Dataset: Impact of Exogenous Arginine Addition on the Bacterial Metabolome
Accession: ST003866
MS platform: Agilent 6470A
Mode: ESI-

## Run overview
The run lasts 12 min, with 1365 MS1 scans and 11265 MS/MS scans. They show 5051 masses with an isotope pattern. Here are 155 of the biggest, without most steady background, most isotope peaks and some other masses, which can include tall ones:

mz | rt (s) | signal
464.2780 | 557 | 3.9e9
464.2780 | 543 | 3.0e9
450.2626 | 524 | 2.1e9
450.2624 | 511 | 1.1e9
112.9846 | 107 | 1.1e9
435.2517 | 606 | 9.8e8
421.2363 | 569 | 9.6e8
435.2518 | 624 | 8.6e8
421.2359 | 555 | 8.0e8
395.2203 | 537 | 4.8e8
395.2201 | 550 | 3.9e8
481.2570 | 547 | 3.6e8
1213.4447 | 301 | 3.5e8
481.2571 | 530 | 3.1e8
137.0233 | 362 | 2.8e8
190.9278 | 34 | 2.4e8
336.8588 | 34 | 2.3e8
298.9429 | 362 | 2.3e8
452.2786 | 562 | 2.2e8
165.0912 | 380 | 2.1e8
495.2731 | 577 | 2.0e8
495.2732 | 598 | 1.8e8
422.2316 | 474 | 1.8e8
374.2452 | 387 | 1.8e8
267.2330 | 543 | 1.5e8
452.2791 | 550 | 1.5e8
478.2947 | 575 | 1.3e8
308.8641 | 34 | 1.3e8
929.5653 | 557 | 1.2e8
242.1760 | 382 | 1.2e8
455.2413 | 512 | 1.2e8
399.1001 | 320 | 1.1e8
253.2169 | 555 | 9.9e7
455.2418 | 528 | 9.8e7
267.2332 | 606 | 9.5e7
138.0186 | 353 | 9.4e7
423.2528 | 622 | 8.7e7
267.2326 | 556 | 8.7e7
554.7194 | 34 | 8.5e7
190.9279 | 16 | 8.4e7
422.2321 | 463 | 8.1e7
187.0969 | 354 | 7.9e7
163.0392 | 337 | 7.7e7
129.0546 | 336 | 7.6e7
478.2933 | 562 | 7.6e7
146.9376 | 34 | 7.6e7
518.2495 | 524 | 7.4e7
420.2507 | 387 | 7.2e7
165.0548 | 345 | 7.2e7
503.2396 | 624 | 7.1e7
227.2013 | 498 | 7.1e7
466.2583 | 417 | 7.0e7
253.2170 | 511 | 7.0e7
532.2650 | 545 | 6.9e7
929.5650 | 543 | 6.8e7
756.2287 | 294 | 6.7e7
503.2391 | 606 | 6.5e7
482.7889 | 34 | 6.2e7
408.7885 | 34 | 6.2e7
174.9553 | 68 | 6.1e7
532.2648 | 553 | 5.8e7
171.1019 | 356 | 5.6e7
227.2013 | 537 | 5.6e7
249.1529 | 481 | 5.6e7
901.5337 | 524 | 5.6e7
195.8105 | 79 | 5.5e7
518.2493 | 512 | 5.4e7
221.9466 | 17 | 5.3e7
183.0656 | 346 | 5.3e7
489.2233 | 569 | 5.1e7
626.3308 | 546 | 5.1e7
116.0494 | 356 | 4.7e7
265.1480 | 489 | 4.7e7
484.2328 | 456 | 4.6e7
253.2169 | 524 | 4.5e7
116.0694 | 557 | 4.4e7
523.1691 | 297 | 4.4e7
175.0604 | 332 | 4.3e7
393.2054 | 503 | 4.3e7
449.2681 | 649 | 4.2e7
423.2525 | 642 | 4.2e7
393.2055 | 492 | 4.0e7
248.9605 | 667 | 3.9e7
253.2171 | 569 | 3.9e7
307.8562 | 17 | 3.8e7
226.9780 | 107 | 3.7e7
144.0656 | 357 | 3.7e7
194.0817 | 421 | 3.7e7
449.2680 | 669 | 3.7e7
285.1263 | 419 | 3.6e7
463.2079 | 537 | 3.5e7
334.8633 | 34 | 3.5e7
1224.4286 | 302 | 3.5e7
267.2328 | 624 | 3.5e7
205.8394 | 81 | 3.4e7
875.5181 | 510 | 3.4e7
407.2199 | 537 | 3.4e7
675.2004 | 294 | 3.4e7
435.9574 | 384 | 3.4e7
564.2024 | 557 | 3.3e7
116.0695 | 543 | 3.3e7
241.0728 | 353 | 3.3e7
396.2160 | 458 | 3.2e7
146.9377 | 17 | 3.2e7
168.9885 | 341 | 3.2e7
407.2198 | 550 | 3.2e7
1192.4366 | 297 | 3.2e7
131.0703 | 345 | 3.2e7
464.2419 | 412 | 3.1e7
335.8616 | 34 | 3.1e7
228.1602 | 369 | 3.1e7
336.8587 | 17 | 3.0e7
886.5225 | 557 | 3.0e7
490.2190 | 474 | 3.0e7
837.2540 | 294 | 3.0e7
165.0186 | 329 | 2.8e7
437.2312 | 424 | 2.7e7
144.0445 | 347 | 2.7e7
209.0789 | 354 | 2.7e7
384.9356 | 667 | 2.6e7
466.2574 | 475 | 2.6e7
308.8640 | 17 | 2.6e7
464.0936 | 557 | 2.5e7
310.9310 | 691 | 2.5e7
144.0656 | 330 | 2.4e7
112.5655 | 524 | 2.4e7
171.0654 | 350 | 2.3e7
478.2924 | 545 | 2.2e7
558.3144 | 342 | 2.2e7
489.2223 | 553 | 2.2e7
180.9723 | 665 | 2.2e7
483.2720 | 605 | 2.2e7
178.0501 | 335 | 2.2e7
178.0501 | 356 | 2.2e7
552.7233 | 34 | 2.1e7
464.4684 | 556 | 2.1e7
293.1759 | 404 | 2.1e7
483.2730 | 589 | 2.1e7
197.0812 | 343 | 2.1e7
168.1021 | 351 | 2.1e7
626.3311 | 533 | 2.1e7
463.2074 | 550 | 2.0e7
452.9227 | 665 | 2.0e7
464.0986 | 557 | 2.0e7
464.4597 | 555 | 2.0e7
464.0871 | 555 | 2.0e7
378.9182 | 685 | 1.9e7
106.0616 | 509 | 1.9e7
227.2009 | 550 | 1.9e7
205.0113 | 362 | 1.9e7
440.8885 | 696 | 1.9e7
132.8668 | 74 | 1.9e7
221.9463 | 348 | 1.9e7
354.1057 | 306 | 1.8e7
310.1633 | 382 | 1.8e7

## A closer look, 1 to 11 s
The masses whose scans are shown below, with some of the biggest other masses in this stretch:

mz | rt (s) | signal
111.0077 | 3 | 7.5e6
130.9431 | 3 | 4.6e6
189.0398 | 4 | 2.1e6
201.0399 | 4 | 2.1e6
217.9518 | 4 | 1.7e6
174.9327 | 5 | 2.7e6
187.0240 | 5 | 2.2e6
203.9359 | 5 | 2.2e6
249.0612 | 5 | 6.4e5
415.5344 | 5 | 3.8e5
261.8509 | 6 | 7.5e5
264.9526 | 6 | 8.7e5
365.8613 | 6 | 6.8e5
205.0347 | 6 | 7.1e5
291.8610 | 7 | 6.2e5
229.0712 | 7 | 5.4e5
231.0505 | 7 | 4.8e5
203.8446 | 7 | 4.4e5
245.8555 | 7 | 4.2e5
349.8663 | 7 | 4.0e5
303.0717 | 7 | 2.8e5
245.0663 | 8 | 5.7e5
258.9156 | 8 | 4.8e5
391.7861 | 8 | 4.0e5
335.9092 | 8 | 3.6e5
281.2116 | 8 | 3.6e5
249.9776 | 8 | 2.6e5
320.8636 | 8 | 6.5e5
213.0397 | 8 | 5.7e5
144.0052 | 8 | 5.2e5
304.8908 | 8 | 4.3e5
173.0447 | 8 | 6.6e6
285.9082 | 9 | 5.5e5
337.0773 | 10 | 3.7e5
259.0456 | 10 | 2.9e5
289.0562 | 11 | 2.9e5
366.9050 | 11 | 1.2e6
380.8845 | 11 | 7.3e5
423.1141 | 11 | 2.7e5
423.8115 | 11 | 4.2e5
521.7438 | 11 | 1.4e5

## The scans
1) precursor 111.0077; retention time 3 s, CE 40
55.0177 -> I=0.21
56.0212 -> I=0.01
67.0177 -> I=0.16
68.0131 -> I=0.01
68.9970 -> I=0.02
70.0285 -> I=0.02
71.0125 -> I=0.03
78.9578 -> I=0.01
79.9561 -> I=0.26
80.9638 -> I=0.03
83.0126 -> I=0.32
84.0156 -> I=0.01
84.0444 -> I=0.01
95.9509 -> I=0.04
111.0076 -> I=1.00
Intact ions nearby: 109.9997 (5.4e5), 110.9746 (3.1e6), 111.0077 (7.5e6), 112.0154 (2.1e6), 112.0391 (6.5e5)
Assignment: Neutral losses: CO to 83.0126, CO2 to 67.0177. Best ion formula, uncertain: C5H3O3-. Confidence 0.75.
Chance of each structure for C5H4O3 [M-H]-: 3-hydroxy-2H-pyran-2-one, O=c1occcc1O (17%); 3-Hydroxy-4H-pyran-4-one, O=c1ccocc1O (9%); 2-oxopenta-3,4-dienoic acid, C=C=CC(=O)C(=O)O (3%); other (71%)

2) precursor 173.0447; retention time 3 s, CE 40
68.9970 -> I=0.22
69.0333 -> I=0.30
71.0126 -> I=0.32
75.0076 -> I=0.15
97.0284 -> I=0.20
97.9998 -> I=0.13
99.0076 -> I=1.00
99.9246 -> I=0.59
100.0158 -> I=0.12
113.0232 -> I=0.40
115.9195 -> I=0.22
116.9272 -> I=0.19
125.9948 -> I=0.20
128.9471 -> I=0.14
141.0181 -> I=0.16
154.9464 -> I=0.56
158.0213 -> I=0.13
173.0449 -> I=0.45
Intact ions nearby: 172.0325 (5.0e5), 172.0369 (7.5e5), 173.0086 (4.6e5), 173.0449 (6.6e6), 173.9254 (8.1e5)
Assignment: Neutral losses: CH4O to 141.0181, C2H4O2 to 113.0232. Best ion formula, uncertain: C7H9O5-. Confidence 0.75.

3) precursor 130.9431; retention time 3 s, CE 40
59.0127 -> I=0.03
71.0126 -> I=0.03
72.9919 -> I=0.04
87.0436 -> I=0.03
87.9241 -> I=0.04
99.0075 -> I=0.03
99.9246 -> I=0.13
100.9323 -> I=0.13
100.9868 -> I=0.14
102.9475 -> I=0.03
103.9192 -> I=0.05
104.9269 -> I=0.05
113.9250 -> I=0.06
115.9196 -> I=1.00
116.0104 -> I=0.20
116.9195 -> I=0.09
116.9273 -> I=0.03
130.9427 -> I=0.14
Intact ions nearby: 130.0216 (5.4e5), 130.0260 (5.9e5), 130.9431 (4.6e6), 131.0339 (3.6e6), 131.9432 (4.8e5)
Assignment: Likely inorganic or metal-containing ion. Confidence 0.80.

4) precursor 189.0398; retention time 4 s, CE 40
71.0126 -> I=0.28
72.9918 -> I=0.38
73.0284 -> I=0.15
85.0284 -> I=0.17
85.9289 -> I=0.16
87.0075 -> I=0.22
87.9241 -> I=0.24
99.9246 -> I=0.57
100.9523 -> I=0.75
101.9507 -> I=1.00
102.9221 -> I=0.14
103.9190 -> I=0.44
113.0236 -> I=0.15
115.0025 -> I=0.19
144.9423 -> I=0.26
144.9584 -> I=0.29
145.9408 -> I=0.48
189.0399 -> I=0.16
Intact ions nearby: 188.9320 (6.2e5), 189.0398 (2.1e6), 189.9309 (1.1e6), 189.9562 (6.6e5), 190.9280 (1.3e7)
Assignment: Best ion formula, uncertain: C7H9O6-. This ion alone may not settle the call. Some main peaks are unassigned, so the spectrum may be mixed.

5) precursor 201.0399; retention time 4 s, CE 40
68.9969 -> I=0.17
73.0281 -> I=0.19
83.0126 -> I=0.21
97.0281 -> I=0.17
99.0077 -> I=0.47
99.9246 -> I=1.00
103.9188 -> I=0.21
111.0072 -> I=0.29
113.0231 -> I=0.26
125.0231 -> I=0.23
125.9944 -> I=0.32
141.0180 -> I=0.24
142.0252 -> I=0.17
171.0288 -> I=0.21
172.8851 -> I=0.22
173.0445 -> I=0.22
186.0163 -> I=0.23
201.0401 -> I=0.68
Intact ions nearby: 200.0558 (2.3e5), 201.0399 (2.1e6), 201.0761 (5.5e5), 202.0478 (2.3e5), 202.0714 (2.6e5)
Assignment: Neutral losses: CO to 173.0445, CH2O to 171.0288, C2H4O2 to 141.0180, C5H8O4 to 68.9969. Composition C8H9O6-; not identified further. Confidence 0.99.

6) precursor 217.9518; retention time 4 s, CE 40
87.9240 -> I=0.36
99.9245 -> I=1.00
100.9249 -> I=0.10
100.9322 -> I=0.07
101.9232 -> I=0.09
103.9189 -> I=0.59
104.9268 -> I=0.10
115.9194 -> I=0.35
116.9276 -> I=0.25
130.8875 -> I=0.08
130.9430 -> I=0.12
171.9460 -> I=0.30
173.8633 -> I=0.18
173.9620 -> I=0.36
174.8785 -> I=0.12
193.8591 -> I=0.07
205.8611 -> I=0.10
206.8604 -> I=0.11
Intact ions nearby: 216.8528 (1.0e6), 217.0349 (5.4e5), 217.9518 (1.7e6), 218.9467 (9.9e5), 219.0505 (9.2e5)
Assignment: Likely inorganic or metal-containing ion. Confidence 0.80.

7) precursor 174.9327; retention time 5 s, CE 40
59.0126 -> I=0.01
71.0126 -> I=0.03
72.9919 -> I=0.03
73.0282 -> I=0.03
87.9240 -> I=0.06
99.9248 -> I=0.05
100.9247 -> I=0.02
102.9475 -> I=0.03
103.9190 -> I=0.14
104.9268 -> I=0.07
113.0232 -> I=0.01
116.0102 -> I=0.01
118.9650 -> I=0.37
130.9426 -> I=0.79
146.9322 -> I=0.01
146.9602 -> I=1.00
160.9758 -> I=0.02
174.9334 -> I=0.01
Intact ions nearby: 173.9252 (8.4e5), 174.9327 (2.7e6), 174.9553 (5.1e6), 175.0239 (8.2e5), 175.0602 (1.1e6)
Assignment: Likely inorganic or metal-containing ion. Confidence 0.80. The spectrum may be mixed.

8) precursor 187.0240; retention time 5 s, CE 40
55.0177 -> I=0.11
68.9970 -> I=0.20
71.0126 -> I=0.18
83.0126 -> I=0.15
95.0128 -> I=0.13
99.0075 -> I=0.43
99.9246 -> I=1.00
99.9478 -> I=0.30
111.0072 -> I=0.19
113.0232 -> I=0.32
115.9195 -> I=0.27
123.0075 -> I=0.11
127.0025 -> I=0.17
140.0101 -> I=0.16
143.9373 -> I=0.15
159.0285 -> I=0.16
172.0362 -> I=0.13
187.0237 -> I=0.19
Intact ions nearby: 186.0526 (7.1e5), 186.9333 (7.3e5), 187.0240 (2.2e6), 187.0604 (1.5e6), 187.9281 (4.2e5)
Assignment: Neutral losses: C2H2O3 to 113.0232. Best ion formula, uncertain: C7H7O6-. Confidence 0.67. The spectrum may be mixed.

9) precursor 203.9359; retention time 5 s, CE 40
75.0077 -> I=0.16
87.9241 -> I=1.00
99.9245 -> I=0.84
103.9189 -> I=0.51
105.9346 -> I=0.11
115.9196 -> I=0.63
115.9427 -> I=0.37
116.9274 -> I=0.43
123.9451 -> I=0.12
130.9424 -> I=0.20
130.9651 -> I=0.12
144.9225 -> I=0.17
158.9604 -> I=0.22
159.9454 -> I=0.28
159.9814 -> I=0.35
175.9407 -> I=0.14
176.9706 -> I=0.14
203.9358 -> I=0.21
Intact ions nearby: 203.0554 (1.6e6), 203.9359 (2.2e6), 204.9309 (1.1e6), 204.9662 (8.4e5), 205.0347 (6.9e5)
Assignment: Likely inorganic or metal-containing ion. Confidence 0.80.

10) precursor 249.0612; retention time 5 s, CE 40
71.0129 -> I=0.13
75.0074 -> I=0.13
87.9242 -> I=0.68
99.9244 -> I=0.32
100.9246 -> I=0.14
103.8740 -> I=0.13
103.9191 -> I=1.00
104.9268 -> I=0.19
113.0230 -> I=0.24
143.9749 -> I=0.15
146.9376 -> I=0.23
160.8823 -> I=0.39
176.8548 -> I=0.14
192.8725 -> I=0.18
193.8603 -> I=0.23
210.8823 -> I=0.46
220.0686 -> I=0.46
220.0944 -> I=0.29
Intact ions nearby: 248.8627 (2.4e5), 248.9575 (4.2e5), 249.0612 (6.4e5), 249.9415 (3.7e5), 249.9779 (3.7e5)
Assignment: Likely inorganic or metal-containing ion. Confidence 0.80. The spectrum may be mixed.

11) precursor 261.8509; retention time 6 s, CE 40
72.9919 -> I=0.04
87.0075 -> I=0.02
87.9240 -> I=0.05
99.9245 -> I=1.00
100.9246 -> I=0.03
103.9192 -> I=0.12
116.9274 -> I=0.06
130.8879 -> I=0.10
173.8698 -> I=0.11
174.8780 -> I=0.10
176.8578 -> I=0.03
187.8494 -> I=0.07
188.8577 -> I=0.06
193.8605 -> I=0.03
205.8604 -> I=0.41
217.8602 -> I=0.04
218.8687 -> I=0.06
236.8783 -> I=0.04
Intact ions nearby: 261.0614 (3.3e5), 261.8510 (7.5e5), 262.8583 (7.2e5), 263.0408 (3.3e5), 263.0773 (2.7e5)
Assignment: Likely inorganic or metal-containing ion. Confidence 0.80.

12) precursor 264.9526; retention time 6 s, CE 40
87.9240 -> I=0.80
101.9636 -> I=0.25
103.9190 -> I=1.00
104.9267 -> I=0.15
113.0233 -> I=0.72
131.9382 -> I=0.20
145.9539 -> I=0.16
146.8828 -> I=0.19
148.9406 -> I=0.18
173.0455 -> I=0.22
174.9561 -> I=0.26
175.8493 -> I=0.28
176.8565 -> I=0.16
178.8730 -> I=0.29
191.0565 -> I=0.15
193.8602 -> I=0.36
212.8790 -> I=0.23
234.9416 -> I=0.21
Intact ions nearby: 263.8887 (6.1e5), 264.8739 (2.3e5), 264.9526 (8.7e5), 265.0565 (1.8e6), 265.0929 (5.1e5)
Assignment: Likely inorganic or metal-containing ion. Confidence 0.80. The spectrum may be mixed.

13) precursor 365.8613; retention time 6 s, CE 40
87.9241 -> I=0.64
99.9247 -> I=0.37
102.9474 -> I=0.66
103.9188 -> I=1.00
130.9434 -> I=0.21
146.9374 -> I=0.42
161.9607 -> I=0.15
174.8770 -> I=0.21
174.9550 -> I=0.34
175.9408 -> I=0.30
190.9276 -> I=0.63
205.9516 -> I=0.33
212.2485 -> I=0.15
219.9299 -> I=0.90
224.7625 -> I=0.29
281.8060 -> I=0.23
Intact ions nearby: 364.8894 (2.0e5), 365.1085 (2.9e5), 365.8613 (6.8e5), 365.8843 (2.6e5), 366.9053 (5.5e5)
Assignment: Likely inorganic or metal-containing ion. Confidence 0.80.

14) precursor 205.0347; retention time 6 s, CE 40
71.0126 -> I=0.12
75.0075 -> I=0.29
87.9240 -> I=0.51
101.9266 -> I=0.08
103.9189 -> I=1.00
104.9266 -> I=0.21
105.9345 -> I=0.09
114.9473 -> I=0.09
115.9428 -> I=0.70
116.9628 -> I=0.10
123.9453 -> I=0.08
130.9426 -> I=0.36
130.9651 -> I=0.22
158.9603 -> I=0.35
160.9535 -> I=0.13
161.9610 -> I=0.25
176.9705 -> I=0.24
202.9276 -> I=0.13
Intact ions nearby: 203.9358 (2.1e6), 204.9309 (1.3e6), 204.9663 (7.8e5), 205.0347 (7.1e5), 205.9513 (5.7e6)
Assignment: Best ion formula, uncertain: C7H9O7-. This ion alone may not settle the call. Some main peaks are unassigned, so the spectrum may be mixed. The spectrum may be mixed.

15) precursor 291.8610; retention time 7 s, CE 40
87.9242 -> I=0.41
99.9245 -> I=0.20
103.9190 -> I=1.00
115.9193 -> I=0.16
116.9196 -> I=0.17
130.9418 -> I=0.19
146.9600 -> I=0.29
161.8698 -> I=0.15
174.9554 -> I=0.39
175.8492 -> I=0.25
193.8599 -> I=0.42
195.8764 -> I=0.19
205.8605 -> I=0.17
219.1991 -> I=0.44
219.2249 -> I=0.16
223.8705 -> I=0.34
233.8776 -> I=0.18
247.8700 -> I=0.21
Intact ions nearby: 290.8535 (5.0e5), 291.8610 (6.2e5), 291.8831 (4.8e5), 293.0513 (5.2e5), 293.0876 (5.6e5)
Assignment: Likely inorganic or metal-containing ion. Confidence 0.80. The spectrum may be mixed.

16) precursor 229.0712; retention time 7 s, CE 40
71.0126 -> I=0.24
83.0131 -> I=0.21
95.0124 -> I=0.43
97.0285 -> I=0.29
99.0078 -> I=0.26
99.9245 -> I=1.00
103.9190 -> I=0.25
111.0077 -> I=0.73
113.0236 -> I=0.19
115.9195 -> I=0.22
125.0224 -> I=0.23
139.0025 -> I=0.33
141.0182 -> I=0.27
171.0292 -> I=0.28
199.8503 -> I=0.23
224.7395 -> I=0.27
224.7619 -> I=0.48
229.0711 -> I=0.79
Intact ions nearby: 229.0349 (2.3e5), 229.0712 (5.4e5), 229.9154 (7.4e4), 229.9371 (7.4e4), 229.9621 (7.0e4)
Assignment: Neutral losses: C5H8O4 to 97.0285, C6H10O4 to 83.0131. Best ion formula, uncertain: C10H13O6-. Confidence 0.55.

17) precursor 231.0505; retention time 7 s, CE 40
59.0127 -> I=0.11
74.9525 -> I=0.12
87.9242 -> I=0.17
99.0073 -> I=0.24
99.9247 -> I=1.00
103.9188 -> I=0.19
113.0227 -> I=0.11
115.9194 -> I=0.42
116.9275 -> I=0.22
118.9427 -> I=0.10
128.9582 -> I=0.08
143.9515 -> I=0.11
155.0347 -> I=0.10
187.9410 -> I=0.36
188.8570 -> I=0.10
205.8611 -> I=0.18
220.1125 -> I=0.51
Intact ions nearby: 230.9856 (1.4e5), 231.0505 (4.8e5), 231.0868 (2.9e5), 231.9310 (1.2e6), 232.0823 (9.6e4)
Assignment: Probably not a sample metabolite as such: iron adduct ion, FeC9H19OS-. Confidence 0.50. The spectrum may be mixed.

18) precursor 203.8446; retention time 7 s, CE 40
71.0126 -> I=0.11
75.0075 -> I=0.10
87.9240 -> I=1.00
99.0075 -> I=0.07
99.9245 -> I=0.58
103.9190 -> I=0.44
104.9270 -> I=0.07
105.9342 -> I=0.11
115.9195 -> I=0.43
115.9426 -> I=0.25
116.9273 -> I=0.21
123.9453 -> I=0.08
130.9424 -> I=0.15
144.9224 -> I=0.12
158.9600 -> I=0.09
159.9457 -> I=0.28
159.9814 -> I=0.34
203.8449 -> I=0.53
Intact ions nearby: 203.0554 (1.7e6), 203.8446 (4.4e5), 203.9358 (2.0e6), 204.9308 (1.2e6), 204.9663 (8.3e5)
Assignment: Likely inorganic or metal-containing ion. Confidence 0.80. The spectrum may be mixed.

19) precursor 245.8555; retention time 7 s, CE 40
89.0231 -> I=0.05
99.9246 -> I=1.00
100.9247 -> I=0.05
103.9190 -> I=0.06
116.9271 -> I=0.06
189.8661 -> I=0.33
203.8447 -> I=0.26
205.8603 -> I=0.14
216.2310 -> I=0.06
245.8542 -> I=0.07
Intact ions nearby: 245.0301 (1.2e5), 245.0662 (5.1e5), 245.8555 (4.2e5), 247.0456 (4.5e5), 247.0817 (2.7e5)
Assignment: Likely inorganic or metal-containing ion. Confidence 0.80.

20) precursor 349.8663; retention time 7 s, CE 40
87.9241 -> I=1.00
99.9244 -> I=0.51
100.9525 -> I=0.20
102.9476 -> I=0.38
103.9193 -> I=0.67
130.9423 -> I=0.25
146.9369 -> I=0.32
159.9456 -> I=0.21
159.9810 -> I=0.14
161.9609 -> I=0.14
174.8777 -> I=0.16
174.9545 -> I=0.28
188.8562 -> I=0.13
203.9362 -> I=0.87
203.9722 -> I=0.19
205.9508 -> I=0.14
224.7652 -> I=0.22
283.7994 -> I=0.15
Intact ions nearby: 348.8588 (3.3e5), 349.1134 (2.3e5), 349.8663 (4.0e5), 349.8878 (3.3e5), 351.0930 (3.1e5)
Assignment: Likely inorganic or metal-containing ion. Confidence 0.80. The spectrum may be mixed.

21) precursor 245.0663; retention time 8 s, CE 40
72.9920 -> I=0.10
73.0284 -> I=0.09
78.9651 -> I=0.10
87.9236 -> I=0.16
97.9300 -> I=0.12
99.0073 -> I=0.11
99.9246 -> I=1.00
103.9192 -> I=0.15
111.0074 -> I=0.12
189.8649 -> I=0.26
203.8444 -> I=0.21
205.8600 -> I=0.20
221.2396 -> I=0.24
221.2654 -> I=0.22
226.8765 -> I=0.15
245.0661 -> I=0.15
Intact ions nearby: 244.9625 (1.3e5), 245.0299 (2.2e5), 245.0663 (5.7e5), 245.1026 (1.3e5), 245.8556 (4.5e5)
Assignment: Neutral losses: C6H10O4 to 99.0073. Best ion formula, uncertain: C10H13O7-. This ion alone may not settle the call. Some main peaks are unassigned, so the spectrum may be mixed.

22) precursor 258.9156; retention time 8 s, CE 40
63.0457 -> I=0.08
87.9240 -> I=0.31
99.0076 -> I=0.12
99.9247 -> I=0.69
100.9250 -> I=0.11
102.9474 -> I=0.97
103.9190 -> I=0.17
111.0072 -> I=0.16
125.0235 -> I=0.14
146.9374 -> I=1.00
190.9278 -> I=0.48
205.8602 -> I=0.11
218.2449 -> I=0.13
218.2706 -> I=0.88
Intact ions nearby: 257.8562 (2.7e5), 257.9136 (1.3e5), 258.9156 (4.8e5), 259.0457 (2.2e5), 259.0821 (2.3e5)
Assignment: Likely inorganic or metal-containing ion. Confidence 0.80. The spectrum may be mixed.

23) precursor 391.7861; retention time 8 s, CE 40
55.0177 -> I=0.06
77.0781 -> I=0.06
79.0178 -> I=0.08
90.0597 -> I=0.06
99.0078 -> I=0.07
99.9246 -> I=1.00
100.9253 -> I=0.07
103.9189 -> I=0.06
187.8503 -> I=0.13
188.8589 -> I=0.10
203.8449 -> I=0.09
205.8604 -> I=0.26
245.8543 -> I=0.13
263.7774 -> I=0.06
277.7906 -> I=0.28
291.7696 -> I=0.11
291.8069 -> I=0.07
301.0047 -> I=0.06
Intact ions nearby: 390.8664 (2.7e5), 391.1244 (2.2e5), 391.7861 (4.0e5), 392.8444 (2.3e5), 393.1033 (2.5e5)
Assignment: Likely inorganic or metal-containing ion. Confidence 0.80. The spectrum may be mixed.

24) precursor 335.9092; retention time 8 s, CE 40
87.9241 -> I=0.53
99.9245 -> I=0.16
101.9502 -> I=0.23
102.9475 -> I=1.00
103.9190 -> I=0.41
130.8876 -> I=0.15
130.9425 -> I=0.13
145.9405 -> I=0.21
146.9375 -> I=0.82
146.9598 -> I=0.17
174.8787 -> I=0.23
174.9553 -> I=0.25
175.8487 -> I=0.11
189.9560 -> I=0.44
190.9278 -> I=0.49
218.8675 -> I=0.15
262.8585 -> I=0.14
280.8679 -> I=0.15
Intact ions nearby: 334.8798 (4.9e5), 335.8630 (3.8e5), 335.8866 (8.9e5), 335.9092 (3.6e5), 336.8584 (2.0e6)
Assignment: Likely inorganic or metal-containing ion. Confidence 0.80. The spectrum may be mixed.

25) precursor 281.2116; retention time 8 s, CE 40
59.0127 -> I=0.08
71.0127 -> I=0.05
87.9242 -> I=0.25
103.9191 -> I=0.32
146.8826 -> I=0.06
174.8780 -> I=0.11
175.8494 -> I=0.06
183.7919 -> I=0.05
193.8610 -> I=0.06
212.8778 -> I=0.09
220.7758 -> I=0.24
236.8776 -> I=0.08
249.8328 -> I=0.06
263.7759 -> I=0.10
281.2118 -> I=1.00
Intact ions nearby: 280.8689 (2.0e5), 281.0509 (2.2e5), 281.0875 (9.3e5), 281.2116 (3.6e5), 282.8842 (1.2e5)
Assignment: Best ion formula, uncertain: C17H29O3-. This scan alone may not settle the call. The spectrum may be mixed.

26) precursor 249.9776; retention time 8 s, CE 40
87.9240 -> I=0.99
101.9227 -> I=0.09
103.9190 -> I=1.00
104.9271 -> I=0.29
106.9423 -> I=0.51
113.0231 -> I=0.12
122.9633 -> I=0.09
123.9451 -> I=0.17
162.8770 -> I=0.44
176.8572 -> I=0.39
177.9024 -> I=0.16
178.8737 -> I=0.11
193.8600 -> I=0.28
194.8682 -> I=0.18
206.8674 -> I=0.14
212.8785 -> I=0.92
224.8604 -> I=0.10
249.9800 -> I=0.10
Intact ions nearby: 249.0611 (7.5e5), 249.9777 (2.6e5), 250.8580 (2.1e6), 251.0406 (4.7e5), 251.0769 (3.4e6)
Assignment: Likely inorganic or metal-containing ion. Confidence 0.80. The spectrum may be mixed.

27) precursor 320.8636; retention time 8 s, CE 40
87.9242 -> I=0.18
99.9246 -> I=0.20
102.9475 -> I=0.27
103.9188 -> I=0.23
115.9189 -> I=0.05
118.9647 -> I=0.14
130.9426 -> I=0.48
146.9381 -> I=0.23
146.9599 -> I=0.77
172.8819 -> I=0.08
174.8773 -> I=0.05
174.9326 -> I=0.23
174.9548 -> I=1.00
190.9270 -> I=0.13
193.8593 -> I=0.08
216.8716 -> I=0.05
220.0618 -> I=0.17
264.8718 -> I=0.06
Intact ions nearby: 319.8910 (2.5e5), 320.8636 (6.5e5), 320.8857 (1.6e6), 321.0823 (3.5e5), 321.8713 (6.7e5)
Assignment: Likely inorganic or metal-containing ion. Confidence 0.80. The spectrum may be mixed.

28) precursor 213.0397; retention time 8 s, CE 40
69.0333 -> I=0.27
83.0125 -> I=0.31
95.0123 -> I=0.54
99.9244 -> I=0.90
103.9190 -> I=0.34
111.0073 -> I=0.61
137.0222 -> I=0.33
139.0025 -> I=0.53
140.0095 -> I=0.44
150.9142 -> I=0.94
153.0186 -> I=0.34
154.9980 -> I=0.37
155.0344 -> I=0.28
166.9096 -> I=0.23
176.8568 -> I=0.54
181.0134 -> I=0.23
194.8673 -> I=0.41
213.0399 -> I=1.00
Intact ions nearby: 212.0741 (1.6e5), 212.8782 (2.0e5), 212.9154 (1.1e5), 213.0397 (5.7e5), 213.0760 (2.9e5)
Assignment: Neutral losses: C2H4O2 to 153.0186. Best ion formula, uncertain: C9H9O6-. Confidence 0.56. The spectrum may be mixed.

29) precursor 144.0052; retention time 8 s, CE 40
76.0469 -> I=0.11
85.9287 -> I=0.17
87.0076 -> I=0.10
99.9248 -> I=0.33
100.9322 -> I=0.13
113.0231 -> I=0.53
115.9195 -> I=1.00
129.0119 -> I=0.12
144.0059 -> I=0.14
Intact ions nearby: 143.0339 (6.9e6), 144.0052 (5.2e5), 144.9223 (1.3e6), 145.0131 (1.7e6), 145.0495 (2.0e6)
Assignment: Likely inorganic or metal-containing ion. Confidence 0.80. The spectrum may be mixed.

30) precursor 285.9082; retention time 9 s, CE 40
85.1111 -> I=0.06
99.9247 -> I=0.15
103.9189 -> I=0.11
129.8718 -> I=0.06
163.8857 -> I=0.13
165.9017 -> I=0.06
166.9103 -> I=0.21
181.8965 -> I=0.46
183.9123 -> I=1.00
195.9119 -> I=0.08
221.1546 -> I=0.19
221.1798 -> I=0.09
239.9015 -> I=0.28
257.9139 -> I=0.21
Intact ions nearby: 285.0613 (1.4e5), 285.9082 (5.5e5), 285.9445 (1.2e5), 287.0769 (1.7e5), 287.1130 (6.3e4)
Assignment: Likely inorganic or metal-containing ion. Confidence 0.80.

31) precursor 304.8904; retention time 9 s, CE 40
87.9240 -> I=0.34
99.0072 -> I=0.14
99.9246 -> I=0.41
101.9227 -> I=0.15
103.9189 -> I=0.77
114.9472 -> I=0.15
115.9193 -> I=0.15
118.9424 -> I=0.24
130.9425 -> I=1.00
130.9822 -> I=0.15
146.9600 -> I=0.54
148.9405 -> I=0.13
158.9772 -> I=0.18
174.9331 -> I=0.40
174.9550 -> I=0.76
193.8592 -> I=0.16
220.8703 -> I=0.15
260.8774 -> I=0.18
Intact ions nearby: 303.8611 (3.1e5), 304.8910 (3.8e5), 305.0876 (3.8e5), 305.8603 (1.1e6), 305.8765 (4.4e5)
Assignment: Likely inorganic or metal-containing ion. Confidence 0.80. The spectrum may be mixed.

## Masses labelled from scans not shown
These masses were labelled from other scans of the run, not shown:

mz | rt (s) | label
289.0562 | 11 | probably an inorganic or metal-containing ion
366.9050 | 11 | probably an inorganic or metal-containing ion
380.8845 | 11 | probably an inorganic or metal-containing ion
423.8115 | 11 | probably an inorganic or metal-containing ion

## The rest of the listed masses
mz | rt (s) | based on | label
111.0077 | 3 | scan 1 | tentatively C5H3O3-
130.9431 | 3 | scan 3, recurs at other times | probably an inorganic or metal-containing ion (perhaps background, or a peak's tail)
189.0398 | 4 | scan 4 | tentatively C7H9O6- (the spectrum may be mixed)
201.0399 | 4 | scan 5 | C8H9O6-
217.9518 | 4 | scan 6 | probably an inorganic or metal-containing ion
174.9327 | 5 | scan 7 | probably an inorganic or metal-containing ion
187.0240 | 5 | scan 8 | tentatively C7H7O6- (the spectrum may be mixed)
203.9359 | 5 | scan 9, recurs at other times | probably an inorganic or metal-containing ion (perhaps background, or a peak's tail)
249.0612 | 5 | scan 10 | probably an inorganic or metal-containing ion
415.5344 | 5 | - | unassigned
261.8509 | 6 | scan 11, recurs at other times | probably an inorganic or metal-containing ion (perhaps background, or a peak's tail)
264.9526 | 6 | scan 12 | probably an inorganic or metal-containing ion
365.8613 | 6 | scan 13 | probably an inorganic or metal-containing ion
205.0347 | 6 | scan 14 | tentatively C7H9O7- (the spectrum may be mixed)
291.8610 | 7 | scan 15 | probably an inorganic or metal-containing ion
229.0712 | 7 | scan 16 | tentatively C10H13O6-
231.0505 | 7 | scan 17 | probably an iron adduct ion
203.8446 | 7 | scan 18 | probably an inorganic or metal-containing ion
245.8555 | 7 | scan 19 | probably an inorganic or metal-containing ion
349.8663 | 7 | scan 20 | probably an inorganic or metal-containing ion
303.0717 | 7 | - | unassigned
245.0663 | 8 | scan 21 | tentatively C10H13O7- (the spectrum may be mixed)
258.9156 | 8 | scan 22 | probably an inorganic or metal-containing ion
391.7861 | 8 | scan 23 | probably an inorganic or metal-containing ion
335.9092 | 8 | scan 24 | probably an inorganic or metal-containing ion
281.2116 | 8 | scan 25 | tentatively C17H29O3- (the spectrum may be mixed)
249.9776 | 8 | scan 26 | probably an inorganic or metal-containing ion
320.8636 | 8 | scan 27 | probably an inorganic or metal-containing ion
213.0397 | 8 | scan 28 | tentatively C9H9O6- (the spectrum may be mixed)
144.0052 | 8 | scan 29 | probably an inorganic or metal-containing ion
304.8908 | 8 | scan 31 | probably an inorganic or metal-containing ion
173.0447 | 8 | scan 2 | tentatively C7H9O5-
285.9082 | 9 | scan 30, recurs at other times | probably an inorganic or metal-containing ion (perhaps background, or a peak's tail)
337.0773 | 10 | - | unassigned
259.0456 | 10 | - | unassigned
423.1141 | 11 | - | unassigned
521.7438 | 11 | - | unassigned